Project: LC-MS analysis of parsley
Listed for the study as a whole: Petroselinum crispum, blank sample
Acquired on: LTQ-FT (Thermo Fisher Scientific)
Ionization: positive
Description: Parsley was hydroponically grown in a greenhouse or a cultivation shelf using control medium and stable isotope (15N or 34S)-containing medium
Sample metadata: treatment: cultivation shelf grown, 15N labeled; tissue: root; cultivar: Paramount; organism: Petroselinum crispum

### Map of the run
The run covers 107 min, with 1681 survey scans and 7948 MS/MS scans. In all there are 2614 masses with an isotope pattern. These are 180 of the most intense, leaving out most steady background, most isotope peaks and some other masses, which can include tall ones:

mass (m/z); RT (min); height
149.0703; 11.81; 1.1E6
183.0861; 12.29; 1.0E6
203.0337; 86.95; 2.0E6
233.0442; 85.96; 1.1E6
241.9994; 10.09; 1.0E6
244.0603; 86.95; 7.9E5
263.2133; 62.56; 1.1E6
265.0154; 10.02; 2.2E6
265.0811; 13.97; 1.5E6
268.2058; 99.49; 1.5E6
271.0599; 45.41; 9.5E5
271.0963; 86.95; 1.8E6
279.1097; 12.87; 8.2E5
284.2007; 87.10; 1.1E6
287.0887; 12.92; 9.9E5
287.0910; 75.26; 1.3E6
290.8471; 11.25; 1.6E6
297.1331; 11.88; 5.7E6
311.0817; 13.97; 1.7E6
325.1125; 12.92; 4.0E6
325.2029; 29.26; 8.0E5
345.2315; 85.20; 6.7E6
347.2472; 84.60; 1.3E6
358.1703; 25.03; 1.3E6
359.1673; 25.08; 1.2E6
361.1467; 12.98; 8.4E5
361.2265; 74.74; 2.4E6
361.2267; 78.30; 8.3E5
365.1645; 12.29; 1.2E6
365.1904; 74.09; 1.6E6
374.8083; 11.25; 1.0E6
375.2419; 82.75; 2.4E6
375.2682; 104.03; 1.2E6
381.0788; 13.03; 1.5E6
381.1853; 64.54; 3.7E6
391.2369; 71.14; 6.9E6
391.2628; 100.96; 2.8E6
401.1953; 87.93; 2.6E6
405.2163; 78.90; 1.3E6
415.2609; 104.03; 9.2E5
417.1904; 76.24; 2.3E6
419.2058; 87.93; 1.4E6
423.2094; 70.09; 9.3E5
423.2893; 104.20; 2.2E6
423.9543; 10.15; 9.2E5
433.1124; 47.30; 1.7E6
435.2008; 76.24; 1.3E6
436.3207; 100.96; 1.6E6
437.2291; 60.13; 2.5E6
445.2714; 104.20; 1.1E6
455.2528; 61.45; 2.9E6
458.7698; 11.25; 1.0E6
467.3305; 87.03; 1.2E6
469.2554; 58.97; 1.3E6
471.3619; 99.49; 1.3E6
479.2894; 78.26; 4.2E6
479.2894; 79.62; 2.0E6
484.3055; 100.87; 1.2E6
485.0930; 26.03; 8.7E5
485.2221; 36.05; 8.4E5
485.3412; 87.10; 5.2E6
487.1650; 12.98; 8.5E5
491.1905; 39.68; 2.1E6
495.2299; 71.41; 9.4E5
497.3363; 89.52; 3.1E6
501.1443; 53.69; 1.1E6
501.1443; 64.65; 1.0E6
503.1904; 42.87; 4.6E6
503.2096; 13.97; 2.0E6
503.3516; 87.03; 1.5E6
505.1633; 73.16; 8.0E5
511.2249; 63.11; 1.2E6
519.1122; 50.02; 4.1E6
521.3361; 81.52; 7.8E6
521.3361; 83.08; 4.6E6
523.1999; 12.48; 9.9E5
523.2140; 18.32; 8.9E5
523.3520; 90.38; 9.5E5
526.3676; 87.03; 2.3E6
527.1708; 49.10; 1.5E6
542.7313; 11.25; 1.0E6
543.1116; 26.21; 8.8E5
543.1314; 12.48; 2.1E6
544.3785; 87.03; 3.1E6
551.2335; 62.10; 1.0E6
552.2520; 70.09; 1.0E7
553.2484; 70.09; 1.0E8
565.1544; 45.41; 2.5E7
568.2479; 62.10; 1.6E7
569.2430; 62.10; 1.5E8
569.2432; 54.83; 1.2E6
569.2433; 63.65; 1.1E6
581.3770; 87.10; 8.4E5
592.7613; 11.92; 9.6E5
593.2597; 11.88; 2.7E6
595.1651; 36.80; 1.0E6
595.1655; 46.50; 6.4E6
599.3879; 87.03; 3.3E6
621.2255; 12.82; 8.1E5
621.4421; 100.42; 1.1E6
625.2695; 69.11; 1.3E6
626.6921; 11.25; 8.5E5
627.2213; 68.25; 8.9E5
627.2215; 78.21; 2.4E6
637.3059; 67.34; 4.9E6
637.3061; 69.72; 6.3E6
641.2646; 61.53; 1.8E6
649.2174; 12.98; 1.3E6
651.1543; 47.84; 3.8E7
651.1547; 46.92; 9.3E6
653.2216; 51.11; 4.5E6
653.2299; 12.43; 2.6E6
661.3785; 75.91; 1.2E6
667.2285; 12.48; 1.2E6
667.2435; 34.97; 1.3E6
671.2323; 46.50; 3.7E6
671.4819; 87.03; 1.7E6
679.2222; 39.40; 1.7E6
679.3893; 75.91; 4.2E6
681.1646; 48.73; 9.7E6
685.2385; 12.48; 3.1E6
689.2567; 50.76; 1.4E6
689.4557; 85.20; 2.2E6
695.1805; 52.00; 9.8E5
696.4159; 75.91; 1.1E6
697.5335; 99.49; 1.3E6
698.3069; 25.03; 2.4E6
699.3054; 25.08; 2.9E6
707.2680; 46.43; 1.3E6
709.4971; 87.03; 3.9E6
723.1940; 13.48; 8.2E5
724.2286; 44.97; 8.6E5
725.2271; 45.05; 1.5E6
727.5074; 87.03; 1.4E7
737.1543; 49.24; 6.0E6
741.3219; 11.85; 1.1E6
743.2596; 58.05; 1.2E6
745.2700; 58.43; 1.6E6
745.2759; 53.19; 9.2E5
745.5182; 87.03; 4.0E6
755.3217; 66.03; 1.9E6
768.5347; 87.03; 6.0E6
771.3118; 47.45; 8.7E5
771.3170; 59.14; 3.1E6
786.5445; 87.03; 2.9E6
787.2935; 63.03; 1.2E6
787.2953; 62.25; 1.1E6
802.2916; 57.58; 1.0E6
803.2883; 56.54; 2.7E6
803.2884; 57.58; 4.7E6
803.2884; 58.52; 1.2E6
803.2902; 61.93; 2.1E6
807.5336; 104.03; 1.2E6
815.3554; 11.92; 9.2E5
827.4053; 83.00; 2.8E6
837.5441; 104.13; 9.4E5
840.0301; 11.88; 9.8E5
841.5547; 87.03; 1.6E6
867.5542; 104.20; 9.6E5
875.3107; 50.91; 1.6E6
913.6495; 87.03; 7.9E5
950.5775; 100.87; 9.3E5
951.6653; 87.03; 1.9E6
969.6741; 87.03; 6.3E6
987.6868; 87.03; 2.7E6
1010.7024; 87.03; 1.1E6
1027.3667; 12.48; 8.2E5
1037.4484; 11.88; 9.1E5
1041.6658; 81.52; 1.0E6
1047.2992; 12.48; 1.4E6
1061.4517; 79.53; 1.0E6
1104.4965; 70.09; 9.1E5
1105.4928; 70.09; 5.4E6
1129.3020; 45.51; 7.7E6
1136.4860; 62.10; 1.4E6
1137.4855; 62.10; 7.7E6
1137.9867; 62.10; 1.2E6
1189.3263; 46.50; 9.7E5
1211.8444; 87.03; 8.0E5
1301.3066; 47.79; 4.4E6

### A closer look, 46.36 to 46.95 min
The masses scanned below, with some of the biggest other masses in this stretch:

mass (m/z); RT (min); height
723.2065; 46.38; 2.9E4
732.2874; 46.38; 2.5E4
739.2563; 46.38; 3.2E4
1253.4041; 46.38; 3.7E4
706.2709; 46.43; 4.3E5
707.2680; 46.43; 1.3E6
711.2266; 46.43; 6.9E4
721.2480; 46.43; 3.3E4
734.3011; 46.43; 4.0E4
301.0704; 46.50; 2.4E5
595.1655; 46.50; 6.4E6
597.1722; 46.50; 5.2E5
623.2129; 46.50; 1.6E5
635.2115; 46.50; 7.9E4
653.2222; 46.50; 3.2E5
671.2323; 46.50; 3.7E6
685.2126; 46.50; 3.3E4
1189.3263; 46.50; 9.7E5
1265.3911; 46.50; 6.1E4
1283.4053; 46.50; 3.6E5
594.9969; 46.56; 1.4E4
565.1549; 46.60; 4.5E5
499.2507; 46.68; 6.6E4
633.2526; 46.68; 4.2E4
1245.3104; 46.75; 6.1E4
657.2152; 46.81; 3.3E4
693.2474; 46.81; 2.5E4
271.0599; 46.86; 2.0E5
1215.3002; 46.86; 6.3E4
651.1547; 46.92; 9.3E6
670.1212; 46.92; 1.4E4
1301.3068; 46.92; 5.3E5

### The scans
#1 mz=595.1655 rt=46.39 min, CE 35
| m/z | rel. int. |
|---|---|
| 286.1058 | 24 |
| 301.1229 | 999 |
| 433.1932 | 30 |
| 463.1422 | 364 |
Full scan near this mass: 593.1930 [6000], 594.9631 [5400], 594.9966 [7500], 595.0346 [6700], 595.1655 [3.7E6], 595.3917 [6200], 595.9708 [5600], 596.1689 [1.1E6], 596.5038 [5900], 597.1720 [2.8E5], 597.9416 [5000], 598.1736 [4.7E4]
Tentative composition C27H31O15+. This scan alone may not settle the call.
Assigned peaks: 301.1229 C21H17O2+

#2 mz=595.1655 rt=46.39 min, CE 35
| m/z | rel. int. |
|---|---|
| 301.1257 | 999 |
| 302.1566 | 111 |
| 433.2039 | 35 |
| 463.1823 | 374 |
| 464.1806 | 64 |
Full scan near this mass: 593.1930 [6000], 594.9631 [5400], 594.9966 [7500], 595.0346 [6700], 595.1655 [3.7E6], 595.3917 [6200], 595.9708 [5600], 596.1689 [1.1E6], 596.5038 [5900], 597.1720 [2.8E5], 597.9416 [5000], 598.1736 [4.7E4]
Tentative composition C27H31O15+. This scan alone may not settle the call.

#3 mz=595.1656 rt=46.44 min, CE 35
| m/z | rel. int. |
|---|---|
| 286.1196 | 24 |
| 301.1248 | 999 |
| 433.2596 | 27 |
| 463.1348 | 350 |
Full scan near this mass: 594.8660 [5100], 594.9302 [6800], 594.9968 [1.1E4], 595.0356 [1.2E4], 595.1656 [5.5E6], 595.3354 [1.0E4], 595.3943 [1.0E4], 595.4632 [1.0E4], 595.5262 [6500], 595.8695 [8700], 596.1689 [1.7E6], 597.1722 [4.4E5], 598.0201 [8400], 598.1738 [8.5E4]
Tentative composition C27H31O15+. This scan alone may not settle the call.

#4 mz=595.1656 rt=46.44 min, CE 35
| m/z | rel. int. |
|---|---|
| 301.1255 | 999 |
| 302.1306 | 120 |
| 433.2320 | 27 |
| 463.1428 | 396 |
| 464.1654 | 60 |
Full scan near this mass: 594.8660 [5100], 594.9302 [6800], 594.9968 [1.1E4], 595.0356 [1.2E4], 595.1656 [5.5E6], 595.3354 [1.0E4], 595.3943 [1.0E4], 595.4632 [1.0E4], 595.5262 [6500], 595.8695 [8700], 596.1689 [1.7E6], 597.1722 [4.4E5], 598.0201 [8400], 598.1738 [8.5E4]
Tentative composition C27H31O15+. This scan alone may not settle the call.

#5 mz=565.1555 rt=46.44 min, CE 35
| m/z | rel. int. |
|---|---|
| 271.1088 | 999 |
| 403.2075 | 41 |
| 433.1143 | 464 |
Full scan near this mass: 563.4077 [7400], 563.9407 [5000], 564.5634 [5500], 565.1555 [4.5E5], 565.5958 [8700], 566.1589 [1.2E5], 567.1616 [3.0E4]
Tentative composition C26H29O14+. This scan alone may not settle the call. Some main peaks are unassigned, so the spectrum may be mixed.

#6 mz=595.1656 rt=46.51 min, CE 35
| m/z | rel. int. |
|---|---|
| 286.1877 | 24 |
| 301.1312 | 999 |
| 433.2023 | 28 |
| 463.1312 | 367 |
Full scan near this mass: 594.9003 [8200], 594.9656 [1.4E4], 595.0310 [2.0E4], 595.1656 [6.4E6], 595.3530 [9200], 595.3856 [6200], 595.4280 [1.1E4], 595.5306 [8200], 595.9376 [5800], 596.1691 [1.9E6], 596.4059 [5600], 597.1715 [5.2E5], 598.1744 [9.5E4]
Tentative composition C27H31O15+. This scan alone may not settle the call.

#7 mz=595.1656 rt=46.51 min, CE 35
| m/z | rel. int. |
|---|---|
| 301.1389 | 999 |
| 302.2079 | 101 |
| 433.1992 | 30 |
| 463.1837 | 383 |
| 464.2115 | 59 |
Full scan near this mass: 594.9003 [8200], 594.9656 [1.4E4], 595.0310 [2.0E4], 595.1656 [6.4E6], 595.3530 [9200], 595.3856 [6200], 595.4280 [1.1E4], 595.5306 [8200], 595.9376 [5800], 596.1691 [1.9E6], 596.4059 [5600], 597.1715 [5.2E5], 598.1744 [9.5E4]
Tentative composition C27H31O15+. This scan alone may not settle the call. Some main peaks are unassigned, so the spectrum may be mixed.

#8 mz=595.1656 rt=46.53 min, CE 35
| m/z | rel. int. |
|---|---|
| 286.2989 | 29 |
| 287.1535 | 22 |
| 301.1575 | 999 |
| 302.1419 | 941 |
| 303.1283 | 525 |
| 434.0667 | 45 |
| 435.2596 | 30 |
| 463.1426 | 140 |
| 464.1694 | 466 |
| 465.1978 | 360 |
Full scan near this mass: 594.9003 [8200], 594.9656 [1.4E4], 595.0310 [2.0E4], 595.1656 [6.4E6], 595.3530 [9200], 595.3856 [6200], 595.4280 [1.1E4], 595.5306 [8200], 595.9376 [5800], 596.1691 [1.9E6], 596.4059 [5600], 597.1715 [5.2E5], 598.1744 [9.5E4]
Tentative composition C27H31O15+. This scan alone may not settle the call.

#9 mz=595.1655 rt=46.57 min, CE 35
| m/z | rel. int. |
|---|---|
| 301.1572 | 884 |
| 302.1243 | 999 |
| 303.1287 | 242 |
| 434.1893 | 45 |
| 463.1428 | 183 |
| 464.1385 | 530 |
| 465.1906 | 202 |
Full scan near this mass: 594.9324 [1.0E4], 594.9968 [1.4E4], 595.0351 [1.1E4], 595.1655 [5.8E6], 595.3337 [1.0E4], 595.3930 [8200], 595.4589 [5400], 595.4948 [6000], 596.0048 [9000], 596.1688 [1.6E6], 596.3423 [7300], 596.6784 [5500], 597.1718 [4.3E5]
Tentative composition C27H31O15+. This scan alone may not settle the call. Some main peaks are unassigned, so the spectrum may be mixed.

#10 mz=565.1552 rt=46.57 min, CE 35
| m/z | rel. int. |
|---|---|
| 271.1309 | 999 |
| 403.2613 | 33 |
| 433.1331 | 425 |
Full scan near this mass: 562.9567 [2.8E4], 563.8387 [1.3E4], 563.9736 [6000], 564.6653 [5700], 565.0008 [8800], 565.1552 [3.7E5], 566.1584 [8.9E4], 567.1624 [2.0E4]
Tentative composition C26H29O14+. This scan alone may not settle the call.

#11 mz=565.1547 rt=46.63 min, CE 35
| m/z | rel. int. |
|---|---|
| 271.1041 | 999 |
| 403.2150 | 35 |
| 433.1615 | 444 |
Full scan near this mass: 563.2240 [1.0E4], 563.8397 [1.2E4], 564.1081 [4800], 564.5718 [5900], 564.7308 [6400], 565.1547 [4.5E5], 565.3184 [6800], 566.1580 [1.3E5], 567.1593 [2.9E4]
Tentative composition C26H29O14+. This scan alone may not settle the call.

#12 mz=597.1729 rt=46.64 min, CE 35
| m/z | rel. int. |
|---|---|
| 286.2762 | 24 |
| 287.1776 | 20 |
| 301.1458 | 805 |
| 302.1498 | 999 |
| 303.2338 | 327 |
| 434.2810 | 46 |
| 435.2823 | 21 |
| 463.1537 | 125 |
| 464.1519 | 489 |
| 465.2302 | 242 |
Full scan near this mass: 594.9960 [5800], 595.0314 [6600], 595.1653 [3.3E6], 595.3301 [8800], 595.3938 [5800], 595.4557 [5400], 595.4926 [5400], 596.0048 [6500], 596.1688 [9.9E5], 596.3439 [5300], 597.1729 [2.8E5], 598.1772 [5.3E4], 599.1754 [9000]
Tentative composition C27H31O15+. What was isolated is the M+2 isotope of that ion.

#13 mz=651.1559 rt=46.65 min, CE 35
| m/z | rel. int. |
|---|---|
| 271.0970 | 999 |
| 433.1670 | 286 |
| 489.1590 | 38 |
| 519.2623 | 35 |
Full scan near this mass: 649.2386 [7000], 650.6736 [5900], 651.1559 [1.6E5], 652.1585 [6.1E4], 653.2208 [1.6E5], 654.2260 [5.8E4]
Tentative composition C29H31O17+. This scan alone may not settle the call.
Chance of each structure: 11% O=C(O)CC(=O)OCC1OC(Oc2cc3c(O)cc(O)cc3[o+]c2-c2ccc(O)cc2)C(OC2OCC(O)C(O)C2O)C(O)C1O as [M]+ | 4% Malonylapiin, O=C(O)CC(=O)OCC1OC(Oc2cc(O)c3c(=O)cc(-c4ccc(O)cc4)oc3c2)C(OC2OCC(O)(CO)C2O)C(O)C1O as [M+H]+ | 85% not listed
Assigned peaks: 271.0970 C16H15O4+

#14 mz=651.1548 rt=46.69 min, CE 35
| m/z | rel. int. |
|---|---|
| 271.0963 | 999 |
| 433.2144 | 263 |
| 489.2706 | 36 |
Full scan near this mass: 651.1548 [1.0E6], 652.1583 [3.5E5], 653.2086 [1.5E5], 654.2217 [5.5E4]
Tentative composition C29H31O17+. This scan alone may not settle the call.
Chance of each structure: 11% O=C(O)CC(=O)OCC1OC(Oc2cc3c(O)cc(O)cc3[o+]c2-c2ccc(O)cc2)C(OC2OCC(O)C(O)C2O)C(O)C1O as [M]+ | 4% Malonylapiin, O=C(O)CC(=O)OCC1OC(Oc2cc(O)c3c(=O)cc(-c4ccc(O)cc4)oc3c2)C(OC2OCC(O)(CO)C2O)C(O)C1O as [M+H]+ | 85% not listed
Assigned peaks: 271.0963 C16H15O4+

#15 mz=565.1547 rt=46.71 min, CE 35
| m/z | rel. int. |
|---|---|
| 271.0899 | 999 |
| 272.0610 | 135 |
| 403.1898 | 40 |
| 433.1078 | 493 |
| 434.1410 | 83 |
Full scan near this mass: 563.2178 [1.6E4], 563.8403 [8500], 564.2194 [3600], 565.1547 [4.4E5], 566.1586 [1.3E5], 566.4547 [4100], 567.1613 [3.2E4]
Tentative composition C26H29O14+. This scan alone may not settle the call. Some main peaks are unassigned, so the spectrum may be mixed.

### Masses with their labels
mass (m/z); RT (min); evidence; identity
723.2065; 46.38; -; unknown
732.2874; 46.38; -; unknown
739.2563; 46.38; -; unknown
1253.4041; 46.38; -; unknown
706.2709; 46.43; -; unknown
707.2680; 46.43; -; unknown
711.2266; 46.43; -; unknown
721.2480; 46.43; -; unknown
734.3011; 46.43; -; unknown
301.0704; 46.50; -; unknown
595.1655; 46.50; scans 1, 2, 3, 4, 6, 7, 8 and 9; tentatively C27H31O15+
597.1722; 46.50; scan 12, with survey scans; probably an isotope peak of 595.1655
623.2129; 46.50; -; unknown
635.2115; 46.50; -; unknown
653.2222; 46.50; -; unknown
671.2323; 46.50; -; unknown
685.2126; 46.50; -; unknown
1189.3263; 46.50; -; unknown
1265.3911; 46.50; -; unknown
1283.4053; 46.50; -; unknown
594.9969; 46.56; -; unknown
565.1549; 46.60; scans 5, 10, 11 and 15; tentatively C26H29O14+ (the spectrum may be mixed)
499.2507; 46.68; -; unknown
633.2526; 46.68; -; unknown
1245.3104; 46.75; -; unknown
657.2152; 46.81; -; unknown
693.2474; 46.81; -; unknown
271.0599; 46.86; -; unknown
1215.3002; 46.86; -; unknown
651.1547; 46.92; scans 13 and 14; tentatively C29H31O17+
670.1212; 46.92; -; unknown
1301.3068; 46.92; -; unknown